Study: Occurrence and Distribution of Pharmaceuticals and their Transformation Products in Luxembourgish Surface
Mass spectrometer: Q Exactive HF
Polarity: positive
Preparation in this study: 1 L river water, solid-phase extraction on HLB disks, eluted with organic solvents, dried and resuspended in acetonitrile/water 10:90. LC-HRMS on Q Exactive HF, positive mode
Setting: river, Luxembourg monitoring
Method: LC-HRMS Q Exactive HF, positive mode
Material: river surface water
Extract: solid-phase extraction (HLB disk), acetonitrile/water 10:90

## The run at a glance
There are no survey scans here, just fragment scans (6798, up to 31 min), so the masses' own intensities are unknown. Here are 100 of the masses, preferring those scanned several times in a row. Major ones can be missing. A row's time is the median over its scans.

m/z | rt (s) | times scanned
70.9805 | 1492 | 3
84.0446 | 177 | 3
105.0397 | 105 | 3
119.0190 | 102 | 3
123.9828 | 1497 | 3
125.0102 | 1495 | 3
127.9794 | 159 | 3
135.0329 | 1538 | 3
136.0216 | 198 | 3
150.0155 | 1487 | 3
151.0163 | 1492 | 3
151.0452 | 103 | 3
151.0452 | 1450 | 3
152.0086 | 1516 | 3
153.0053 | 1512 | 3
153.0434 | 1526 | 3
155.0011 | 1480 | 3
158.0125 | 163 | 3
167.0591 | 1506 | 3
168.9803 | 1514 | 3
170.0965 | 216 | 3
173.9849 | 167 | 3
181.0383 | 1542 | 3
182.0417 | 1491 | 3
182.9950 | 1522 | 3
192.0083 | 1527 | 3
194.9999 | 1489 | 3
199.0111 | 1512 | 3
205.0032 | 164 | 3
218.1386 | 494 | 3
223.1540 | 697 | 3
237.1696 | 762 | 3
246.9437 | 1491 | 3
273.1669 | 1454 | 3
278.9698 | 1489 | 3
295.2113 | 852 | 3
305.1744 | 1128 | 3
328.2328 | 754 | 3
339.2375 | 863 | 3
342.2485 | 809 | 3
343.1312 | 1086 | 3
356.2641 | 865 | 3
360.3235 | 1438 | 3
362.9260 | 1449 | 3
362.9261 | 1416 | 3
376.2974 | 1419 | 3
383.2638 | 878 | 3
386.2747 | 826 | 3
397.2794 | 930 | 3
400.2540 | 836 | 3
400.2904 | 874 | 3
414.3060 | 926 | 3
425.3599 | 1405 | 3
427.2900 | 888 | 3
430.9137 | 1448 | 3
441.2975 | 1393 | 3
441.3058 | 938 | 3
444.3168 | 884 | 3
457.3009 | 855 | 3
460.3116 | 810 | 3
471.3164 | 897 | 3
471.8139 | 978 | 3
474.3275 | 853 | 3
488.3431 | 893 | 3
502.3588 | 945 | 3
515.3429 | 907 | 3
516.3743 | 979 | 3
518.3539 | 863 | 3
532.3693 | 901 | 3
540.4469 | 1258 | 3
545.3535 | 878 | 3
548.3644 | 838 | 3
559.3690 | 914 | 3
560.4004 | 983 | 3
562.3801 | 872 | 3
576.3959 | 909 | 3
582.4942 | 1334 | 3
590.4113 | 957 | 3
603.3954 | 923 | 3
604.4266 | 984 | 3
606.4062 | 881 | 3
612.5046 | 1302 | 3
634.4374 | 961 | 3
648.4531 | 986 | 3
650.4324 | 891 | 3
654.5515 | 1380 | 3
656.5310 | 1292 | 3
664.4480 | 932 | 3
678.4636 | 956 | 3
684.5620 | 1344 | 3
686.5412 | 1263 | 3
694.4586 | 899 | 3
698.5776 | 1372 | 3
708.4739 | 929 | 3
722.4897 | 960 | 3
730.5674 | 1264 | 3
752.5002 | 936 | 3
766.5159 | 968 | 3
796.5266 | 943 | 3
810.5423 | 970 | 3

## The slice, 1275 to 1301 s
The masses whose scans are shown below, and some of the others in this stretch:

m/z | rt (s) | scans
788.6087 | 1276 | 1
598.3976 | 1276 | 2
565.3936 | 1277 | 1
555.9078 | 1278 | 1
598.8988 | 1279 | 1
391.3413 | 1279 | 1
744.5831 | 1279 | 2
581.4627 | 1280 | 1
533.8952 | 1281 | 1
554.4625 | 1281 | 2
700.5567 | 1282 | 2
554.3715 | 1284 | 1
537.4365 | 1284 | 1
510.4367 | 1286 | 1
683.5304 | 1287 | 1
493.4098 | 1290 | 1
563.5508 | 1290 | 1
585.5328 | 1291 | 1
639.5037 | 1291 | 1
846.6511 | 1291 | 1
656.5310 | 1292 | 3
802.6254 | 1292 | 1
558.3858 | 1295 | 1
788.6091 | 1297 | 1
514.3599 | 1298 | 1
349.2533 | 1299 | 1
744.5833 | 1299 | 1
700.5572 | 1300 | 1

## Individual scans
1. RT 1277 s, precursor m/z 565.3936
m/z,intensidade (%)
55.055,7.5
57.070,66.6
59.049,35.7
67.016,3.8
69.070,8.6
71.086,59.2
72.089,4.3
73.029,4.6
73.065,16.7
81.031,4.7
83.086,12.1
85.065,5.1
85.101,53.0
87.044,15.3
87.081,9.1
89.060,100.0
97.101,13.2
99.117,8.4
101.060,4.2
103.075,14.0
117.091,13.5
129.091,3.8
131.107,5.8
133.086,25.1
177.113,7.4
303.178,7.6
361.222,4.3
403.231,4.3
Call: Low-mass fragments fit 131.107 C7H15O2+, 99.117 C7H15+, 97.101 C7H13+, 89.060 C4H9O2+, 87.044 C4H7O2+, 85.101 C6H13+, 85.065 C5H9O+, 83.086 C6H11+, 73.065 C4H9O+, 71.086 C5H11+, 69.070 C5H9+, 59.049 C3H7O+, 57.070 C4H9+, 55.055 C4H7+. Ranked ion formulas (unconfirmed): C29H57O10+ 0.44. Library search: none.

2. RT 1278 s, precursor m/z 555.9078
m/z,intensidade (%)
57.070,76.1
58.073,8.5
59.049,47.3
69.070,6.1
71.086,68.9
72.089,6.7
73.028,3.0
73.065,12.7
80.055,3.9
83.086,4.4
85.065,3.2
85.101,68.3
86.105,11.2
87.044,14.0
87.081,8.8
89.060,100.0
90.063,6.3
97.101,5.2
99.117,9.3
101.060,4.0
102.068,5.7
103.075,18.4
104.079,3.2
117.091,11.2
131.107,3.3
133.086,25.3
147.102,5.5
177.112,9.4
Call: Low-mass fragments fit 99.117 C7H15+, 97.101 C7H13+, 89.060 C4H9O2+, 87.044 C4H7O2+, 85.101 C6H13+, 71.086 C5H11+, 69.070 C5H9+, 59.049 C3H7O+, 57.070 C4H9+. No confident formula. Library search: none.

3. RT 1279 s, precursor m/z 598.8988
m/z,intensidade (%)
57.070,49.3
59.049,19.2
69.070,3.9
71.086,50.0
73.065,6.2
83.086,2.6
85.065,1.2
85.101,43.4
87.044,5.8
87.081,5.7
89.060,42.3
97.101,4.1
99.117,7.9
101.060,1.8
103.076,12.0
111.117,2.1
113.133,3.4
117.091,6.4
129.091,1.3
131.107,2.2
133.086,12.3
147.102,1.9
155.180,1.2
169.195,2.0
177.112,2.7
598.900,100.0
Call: Low-mass fragments fit 113.133 C8H17+, 99.117 C7H15+, 97.101 C7H13+, 89.060 C4H9O2+, 87.044 C4H7O2+, 85.101 C6H13+, 83.086 C6H11+, 71.086 C5H11+, 69.070 C5H9+, 59.049 C3H7O+, 57.070 C4H9+. No confident formula. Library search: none.

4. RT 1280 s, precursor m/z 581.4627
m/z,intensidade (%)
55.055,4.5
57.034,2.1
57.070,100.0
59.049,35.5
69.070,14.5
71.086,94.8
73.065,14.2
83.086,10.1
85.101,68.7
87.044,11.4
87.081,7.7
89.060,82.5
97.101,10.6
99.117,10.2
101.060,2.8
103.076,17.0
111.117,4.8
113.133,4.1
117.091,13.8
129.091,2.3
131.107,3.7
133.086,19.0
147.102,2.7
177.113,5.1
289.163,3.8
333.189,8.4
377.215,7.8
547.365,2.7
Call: Likely formula C31H64O9 ([M+H]+, ion C31H65O9+). (p = 0.95). Class: Organooxygen compounds.
Peaks:
- 117.091 = C6H13O2+
- 113.133 = C8H17+
- 111.117 = C8H15+
- 103.076 = C5H11O2+
- 99.117 = C7H15+
- 97.101 = C7H13+
- 87.081 = C5H11O+
- 87.044 = C4H7O2+
- 85.101 = C6H13+
- 83.086 = C6H11+
- 73.065 = C4H9O+
- 71.086 = C5H11+
- 69.070 = C5H9+
- 59.049 = C3H7O+
- 57.070 = C4H9+
- 55.055 = C4H7+
Ranked candidates for C31H64O9 [M+H]+:
- CCCCCCCCCCCCCCCOCCOCCOCCOCCOCCOCCOCCOCCO: 0.46
- other: 0.54

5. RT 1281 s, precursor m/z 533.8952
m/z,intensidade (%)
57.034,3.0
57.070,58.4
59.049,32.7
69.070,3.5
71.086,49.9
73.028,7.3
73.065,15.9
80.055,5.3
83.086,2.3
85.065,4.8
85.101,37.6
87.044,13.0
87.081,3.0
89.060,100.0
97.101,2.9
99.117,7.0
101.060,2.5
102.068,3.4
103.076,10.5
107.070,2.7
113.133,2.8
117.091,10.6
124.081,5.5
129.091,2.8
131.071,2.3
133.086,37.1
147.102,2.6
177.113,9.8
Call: Low-mass fragments fit 133.086 C6H13O3+, 117.091 C6H13O2+, 99.117 C7H15+, 89.060 C4H9O2+, 87.044 C4H7O2+, 85.101 C6H13+, 73.028 C3H5O2+, 71.086 C5H11+, 59.049 C3H7O+, 57.070 C4H9+. No confident formula. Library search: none.

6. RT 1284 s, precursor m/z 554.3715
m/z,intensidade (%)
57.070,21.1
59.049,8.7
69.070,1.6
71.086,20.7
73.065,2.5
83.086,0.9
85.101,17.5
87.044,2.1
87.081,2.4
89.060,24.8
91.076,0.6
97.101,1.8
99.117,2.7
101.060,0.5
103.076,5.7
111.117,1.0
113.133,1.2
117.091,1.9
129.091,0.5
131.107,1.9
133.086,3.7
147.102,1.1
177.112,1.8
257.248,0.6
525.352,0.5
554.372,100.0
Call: Low-mass fragments fit 99.117 C7H15+, 97.101 C7H13+, 89.060 C4H9O2+, 87.044 C4H7O2+, 85.101 C6H13+, 71.086 C5H11+, 69.070 C5H9+, 59.049 C3H7O+, 57.070 C4H9+. Ranked ion formulas (unconfirmed): C30H52NO8+ 0.16. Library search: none.

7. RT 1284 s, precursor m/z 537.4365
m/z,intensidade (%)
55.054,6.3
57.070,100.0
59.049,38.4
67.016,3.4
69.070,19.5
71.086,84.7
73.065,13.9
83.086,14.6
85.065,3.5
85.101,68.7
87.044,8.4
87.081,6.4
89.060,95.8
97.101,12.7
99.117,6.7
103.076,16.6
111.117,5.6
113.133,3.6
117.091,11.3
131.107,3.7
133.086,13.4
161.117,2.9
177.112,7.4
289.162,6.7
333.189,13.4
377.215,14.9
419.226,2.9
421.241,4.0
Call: Likely formula C29H60O8 ([M+H]+, ion C29H61O8+). (p = 0.94). Class: Organooxygen compounds.
Peaks:
- 117.091 = C6H13O2+
- 111.117 = C8H15+
- 103.076 = C5H11O2+
- 99.117 = C7H15+
- 97.101 = C7H13+
- 87.081 = C5H11O+
- 87.044 = C4H7O2+
- 85.101 = C6H13+
- 83.086 = C6H11+
- 73.065 = C4H9O+
- 71.086 = C5H11+
- 69.070 = C5H9+
- 59.049 = C3H7O+
- 57.070 = C4H9+
- 55.054 = C4H7+
Ranked candidates for C29H60O8 [M+H]+:
- CCCCCCCCCCCCCCCOCCOCCOCCOCCOCCOCCOCCO: 0.47
- CC(C)CCCC(C)CCCC(C)CCOCCOCCOCCOCCOCCOCCOCCO: 0.04
- other: 0.49

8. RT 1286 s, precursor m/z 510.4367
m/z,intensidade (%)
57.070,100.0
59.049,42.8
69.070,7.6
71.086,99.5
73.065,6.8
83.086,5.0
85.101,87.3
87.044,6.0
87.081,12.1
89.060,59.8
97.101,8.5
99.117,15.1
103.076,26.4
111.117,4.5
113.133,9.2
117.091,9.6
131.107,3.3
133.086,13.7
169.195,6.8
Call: [M+NH4]+ of C27H56O7; a weak lead is CCCCCCCCCCCCCCCOCCOCCOCCOCCOCCOCCO or something close to it. (p = 0.52). Class: Organooxygen compounds.
Peaks:
- 169.195 = C12H25+
- 117.091 = C6H13O2+
- 113.133 = C8H17+
- 111.117 = C8H15+
- 103.076 = C5H11O2+
- 99.117 = C7H15+
- 97.101 = C7H13+
- 87.081 = C5H11O+
- 87.044 = C4H7O2+
- 85.101 = C6H13+
- 83.086 = C6H11+
- 73.065 = C4H9O+
- 71.086 = C5H11+
- 69.070 = C5H9+
- 59.049 = C3H7O+
- 57.070 = C4H9+
Ranked candidates for C27H56O7 [M+NH4]+:
- CCCCCCCCCCCCCCCOCCOCCOCCOCCOCCOCCO: 0.36
- CCCCCCCCCCCCOCCOCCOCCOCCOCCOCCOC(C)C: 0.05
- other: 0.59

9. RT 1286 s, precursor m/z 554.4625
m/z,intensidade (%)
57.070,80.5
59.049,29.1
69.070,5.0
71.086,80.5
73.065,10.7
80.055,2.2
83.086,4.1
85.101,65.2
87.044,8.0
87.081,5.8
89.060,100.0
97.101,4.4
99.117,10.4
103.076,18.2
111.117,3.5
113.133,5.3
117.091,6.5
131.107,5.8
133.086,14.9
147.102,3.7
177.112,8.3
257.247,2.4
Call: Appears at about the same time as scan 7, and the two masses fit one molecule, C29H60O8, as [M+H]+ there and [M+NH4]+ here. The ion is then C29H64NO8+.
Peaks:
- 131.107 = C7H15O2+
- 117.091 = C6H13O2+
- 113.133 = C8H17+
- 103.076 = C5H11O2+
- 99.117 = C7H15+
- 97.101 = C7H13+
- 87.081 = C5H11O+
- 87.044 = C4H7O2+
- 85.101 = C6H13+
- 83.086 = C6H11+
- 73.065 = C4H9O+
- 71.086 = C5H11+
- 69.070 = C5H9+
- 59.049 = C3H7O+
- 57.070 = C4H9+
Ranked candidates for C29H60O8 [M+NH4]+:
- CCCCCCCCCCCCOCC(C)OCC(C)OCC(C)OCCOCCOCCOCCO: 0.24
- CCCCCCCCCCCCCOCC(C)OCC(C)OCCOCCOCCOCCOCCO: 0.08
- CCCCCCCCCCCCCCOCC(C)OCCOCCOCCOCCOCCOCCO: 0.06
- CCCCCCCCCCCCCCCOCCOCCOCCOCCOCCOCCOCCO: 0.06
- CCCCCCCCCCCOCC(C)OCC(C)OCC(C)OCC(C)OCCOCCOCCO (in silico): 0.04
- other: 0.52

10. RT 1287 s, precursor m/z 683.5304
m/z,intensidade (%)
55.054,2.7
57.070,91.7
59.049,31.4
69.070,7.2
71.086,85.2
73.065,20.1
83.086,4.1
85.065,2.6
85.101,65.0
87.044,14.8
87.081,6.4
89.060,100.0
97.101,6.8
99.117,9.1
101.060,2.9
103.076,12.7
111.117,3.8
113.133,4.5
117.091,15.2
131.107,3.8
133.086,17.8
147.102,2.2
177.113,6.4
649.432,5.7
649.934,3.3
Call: Likely formula C36H74O11 ([M+H]+, ion C36H75O11+). (p = 0.94). Class: Organooxygen compounds.
Peaks:
- 177.113 = C8H17O4+
- 133.086 = C6H13O3+
- 117.091 = C6H13O2+
- 113.133 = C8H17+
- 103.076 = C5H11O2+
- 99.117 = C7H15+
- 97.101 = C7H13+
- 89.060 = C4H9O2+
- 87.081 = C5H11O+
- 87.044 = C4H7O2+
- 85.101 = C6H13+
- 83.086 = C6H11+
- 73.065 = C4H9O+
- 71.086 = C5H11+
- 69.070 = C5H9+
- 59.049 = C3H7O+
- 57.070 = C4H9+
Ranked candidates for C36H74O11 [M+H]+:
- CCCCCCCCCCCCCCCCOCCOCCOCCOCCOCCOCCOCCOCCOCCOCCO: 0.49
- CCCCCCCCCCCCCCOCC(C)OCC(C)OCCOCCOCCOCCOCCOCCOCCOCCO (in silico): 0.03
- other: 0.48

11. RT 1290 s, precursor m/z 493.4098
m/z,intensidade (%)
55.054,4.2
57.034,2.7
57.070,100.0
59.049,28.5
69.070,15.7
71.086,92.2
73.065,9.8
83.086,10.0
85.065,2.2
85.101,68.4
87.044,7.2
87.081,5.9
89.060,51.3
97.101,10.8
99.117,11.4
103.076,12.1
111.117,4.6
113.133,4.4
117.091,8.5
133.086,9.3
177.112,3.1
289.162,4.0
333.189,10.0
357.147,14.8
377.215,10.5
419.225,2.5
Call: Comes out with scan 8, and the two masses fit one molecule, C27H56O7, as [M+NH4]+ there and [M+H]+ here. That would make the ion C27H57O7+.
Peaks:
- 117.091 = C6H13O2+
- 113.133 = C8H17+
- 111.117 = C8H15+
- 103.076 = C5H11O2+
- 99.117 = C7H15+
- 97.101 = C7H13+
- 87.081 = C5H11O+
- 87.044 = C4H7O2+
- 85.101 = C6H13+
- 83.086 = C6H11+
- 73.065 = C4H9O+
- 71.086 = C5H11+
- 69.070 = C5H9+
- 59.049 = C3H7O+
- 57.070 = C4H9+
- 55.054 = C4H7+

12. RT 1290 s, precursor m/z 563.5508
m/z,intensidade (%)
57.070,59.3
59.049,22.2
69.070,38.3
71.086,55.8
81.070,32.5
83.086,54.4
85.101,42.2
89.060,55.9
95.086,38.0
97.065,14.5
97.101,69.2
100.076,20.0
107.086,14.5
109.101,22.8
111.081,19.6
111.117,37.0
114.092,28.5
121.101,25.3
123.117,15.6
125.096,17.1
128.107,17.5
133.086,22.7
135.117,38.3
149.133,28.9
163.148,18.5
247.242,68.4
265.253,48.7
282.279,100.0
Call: The ion is C36H71N2O2+. (p = 1.00). Class: Fatty Acyls.
Peaks:
- 282.279 = C18H36NO+
- 265.253 = C18H33O+
- 247.242 = C18H31+
- 163.148 = C12H19+
- 149.133 = C11H17+
- 135.117 = C10H15+
- 128.107 = C7H14NO+
- 125.096 = C8H13O+
- 123.117 = C9H15+
- 121.101 = C9H13+
- 114.092 = C6H12NO+
- 111.117 = C8H15+
- 111.081 = C7H11O+
- 109.101 = C8H13+
- 107.086 = C8H11+
- 100.076 = C5H10NO+
- 97.101 = C7H13+
- 97.065 = C6H9O+
- 95.086 = C7H11+
- 85.101 = C6H13+
- 83.086 = C6H11+
- 81.070 = C6H9+
- 71.086 = C5H11+
- 69.070 = C5H9+
- 59.049 = C3H7O+
- 57.070 = C4H9+

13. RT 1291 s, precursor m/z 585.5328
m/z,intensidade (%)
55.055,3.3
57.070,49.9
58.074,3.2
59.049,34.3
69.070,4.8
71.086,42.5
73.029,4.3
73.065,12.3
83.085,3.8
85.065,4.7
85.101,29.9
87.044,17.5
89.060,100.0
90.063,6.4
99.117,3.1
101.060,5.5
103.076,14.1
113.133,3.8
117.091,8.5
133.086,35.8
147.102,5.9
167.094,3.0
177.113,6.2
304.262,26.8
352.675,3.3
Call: The ion is C36H70N2NaO2+. Another ion of the same compound would help confirm this. (p = 0.98).
Peaks:
- 304.262 = C18H35NNaO+
- 117.091 = C6H13O2+
- 103.076 = C5H11O2+
- 101.060 = C5H9O2+
- 87.044 = C4H7O2+
- 85.101 = C6H13+
- 85.065 = C5H9O+
- 73.065 = C4H9O+
- 73.029 = C3H5O2+
- 71.086 = C5H11+
- 69.070 = C5H9+
- 59.049 = C3H7O+
- 57.070 = C4H9+

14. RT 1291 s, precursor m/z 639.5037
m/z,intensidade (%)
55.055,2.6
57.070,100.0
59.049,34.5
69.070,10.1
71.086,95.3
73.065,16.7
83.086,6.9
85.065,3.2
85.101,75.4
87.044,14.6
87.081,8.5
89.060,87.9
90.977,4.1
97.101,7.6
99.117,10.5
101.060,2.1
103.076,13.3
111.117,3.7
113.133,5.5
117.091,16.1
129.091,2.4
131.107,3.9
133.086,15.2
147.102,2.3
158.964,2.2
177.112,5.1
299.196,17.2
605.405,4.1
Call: Likely formula C34H70O10 ([M+H]+, ion C34H71O10+). (p = 0.96). Class: Organooxygen compounds.
Peaks:
- 117.091 = C6H13O2+
- 113.133 = C8H17+
- 103.076 = C5H11O2+
- 99.117 = C7H15+
- 97.101 = C7H13+
- 87.081 = C5H11O+
- 87.044 = C4H7O2+
- 85.101 = C6H13+
- 83.086 = C6H11+
- 73.065 = C4H9O+
- 71.086 = C5H11+
- 69.070 = C5H9+
- 59.049 = C3H7O+
- 57.070 = C4H9+
Ranked candidates for C34H70O10 [M+H]+:
- CCCCCCCCCCCCOCC(C)OCC(C)OCC(C)OCC(C)OCCOCCOCCOCCOCCO: 0.10
- CCCCCCCCCCCCCCCCOCCOCCOCCOCCOCCOCCOCCOCCOCCO: 0.04
- other: 0.86

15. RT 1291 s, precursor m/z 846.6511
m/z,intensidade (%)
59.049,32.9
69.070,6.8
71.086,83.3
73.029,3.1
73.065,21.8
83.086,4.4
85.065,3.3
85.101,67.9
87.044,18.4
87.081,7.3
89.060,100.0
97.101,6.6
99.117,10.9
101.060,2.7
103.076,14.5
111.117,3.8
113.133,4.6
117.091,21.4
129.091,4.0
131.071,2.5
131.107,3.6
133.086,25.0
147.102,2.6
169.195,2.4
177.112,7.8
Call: Likely formula C43H88O14 ([M+NH4]+, ion C43H92NO14+). (p = 0.75). Class: Organooxygen compounds.
Peaks:
- 177.112 = C8H17O4+
- 133.086 = C6H13O3+
- 129.091 = C7H13O2+
- 117.091 = C6H13O2+
- 113.133 = C8H17+
- 103.076 = C5H11O2+
- 99.117 = C7H15+
- 97.101 = C7H13+
- 89.060 = C4H9O2+
- 87.081 = C5H11O+
- 87.044 = C4H7O2+
- 85.101 = C6H13+
- 83.086 = C6H11+
- 73.065 = C4H9O+
- 71.086 = C5H11+
- 69.070 = C5H9+
- 59.049 = C3H7O+

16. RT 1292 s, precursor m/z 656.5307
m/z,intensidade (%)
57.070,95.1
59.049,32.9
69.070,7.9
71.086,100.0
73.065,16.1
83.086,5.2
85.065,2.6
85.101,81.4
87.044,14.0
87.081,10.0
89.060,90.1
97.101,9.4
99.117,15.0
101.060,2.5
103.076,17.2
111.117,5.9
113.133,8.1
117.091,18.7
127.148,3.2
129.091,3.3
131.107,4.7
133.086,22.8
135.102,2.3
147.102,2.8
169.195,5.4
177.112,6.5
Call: Comes out with scan 14, and together they fit one molecule, C34H70O10, as [M+H]+ there and [M+NH4]+ here. The ion is then C34H74NO10+.
Peaks:
- 169.195 = C12H25+
- 131.107 = C7H15O2+
- 117.091 = C6H13O2+
- 113.133 = C8H17+
- 111.117 = C8H15+
- 103.076 = C5H11O2+
- 99.117 = C7H15+
- 97.101 = C7H13+
- 87.081 = C5H11O+
- 87.044 = C4H7O2+
- 85.101 = C6H13+
- 83.086 = C6H11+
- 73.065 = C4H9O+
- 71.086 = C5H11+
- 69.070 = C5H9+
- 59.049 = C3H7O+
- 57.070 = C4H9+
Ranked candidates for C34H70O10 [M+NH4]+:
- CCCCCCCCCCCCOCC(C)OCC(C)OCC(C)OCC(C)OCCOCCOCCOCCOCCO: 0.26
- CCCCCCCCCCCCCOCC(C)OCC(C)OCC(C)OCCOCCOCCOCCOCCOCCO: 0.06
- other: 0.68

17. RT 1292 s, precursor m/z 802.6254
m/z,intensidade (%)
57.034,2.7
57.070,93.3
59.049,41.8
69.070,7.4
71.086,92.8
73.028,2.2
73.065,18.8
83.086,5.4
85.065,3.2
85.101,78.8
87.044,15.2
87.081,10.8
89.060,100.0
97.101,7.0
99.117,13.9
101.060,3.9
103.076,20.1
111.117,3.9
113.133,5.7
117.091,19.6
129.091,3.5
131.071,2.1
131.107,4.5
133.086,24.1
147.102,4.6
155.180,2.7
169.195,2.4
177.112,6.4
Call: Likely formula C41H84O13 ([M+NH4]+, ion C41H88NO13+). (p = 0.93). Class: Organooxygen compounds.
Peaks:
- 177.112 = C8H17O4+
- 147.102 = C7H15O3+
- 133.086 = C6H13O3+
- 131.107 = C7H15O2+
- 117.091 = C6H13O2+
- 113.133 = C8H17+
- 103.076 = C5H11O2+
- 99.117 = C7H15+
- 97.101 = C7H13+
- 89.060 = C4H9O2+
- 87.081 = C5H11O+
- 87.044 = C4H7O2+
- 85.101 = C6H13+
- 83.086 = C6H11+
- 73.065 = C4H9O+
- 71.086 = C5H11+
- 69.070 = C5H9+
- 59.049 = C3H7O+
- 57.070 = C4H9+
Ranked candidates for C41H84O13 [M+NH4]+:
- CCCCCCCCCCCCOCC(C)OCC(C)OCC(C)OCC(C)OCC(C)OCCOCCOCCOCCOCCOCCOCCO (in silico): 0.14
- other: 0.86

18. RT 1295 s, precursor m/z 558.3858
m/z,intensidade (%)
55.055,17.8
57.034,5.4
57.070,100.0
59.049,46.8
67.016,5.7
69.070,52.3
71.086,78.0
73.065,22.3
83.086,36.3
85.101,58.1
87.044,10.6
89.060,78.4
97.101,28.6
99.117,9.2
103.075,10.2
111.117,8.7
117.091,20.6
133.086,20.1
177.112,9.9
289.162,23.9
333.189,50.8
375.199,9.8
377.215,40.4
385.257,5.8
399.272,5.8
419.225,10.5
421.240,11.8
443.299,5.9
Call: Low-mass fragments fit 111.117 C8H15+, 99.117 C7H15+, 97.101 C7H13+, 89.060 C4H9O2+, 87.044 C4H7O2+, 85.101 C6H13+, 83.086 C6H11+, 73.065 C4H9O+, 71.086 C5H11+, 69.070 C5H9+, 59.049 C3H7O+, 57.070 C4H9+, 57.034 C3H5O+, 55.055 C4H7+. No confident formula. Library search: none.

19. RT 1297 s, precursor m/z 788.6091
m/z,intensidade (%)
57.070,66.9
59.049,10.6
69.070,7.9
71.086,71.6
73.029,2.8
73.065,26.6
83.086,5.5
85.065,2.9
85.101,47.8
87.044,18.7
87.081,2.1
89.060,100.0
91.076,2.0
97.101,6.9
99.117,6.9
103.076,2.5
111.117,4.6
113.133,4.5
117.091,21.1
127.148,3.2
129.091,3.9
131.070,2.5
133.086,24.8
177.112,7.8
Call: Likely formula C40H82O13 ([M+NH4]+, ion C40H86NO13+). (p = 0.94). Class: Organooxygen compounds.
Peaks:
- 177.112 = C8H17O4+
- 133.086 = C6H13O3+
- 117.091 = C6H13O2+
- 113.133 = C8H17+
- 111.117 = C8H15+
- 99.117 = C7H15+
- 97.101 = C7H13+
- 89.060 = C4H9O2+
- 87.044 = C4H7O2+
- 85.101 = C6H13+
- 83.086 = C6H11+
- 73.065 = C4H9O+
- 71.086 = C5H11+
- 69.070 = C5H9+
- 59.049 = C3H7O+
- 57.070 = C4H9+
Ranked candidates for C40H82O13 [M+NH4]+:
- CCCCCCCCCCCCOCC(C)OCC(C)OCC(C)OCC(C)OCCOCCOCCOCCOCCOCCOCCOCCO (in silico): 0.17
- CCCCCCCCCCCCCCCCOCCOCCOCCOCCOCCOCCOCCOCCOCCOCCOCCOCCO: 0.03
- other: 0.80

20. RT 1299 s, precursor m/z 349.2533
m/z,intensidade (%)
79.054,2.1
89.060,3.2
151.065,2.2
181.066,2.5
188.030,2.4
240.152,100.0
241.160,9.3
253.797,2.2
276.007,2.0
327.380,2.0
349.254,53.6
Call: The ion is best explained as C25H33O+.
Peaks:
- 349.254 = precursor
- 241.160 = C17H21O+
- 240.152 = C17H20O+•

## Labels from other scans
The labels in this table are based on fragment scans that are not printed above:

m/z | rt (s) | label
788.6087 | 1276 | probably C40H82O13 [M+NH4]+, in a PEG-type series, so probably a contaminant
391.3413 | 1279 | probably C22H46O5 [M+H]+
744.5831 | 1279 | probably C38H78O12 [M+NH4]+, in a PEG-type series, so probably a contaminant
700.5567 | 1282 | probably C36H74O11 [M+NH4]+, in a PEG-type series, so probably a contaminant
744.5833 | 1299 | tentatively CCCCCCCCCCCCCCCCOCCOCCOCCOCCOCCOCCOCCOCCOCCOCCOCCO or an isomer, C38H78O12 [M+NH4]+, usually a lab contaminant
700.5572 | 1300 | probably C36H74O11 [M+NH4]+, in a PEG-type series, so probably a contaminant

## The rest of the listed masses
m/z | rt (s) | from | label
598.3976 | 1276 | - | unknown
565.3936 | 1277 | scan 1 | unknown
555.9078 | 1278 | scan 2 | unknown
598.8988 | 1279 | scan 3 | unknown
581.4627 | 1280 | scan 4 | probably C31H64O9 [M+H]+, in a PEG-type series, so probably a contaminant
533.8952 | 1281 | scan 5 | unknown
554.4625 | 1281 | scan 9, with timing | probably [M+NH4]+ of the molecule that gives 537.4365 (C29H60O8), in a PEG-type series, so probably a contaminant
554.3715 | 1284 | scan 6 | unknown
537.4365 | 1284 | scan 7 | probably C29H60O8 [M+H]+, in a PEG-type series, so probably a contaminant
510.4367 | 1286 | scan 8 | tentatively CCCCCCCCCCCCCCCOCCOCCOCCOCCOCCOCCO or an isomer, C27H56O7 [M+NH4]+, usually a lab contaminant
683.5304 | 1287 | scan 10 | probably C36H74O11 [M+H]+
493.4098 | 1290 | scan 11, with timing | probably [M+H]+ of the molecule that gives 510.4367 (tentatively CCCCCCCCCCCCCCCOCCOCCOCCOCCOCCOCCO or an isomer), usually a lab contaminant
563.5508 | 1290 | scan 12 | C36H71N2O2+
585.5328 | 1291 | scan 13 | probably C36H70N2NaO2+
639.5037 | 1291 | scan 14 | probably C34H70O10 [M+H]+
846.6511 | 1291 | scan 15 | probably C43H88O14 [M+NH4]+, in a PEG-type series, so probably a contaminant
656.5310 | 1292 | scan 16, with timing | probably [M+NH4]+ of the molecule that gives 639.5037 (C34H70O10)
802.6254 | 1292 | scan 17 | probably C41H84O13 [M+NH4]+, in a PEG-type series, so probably a contaminant
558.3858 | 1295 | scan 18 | unknown
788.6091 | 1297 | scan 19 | probably C40H82O13 [M+NH4]+, in a PEG-type series, so probably a contaminant
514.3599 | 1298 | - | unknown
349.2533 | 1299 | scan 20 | C25H33O+

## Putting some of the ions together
- At 1284 s, 2 masses probably come from one molecule, C29H60O8, in a PEG-type series, so probably a contaminant: 537.4365 [M+H]+ and 554.4625 [M+NH4]+.
- At 1286 s, 2 masses probably come from one molecule, tentatively CCCCCCCCCCCCCCCOCCOCCOCCOCCOCCOCCO or an isomer (C27H56O7), usually a lab contaminant: 510.4367 [M+NH4]+ and 493.4098 [M+H]+.
- At 1291 s, 2 masses probably come from one molecule, C34H70O10: 639.5037 [M+H]+ and 656.5310 [M+NH4]+.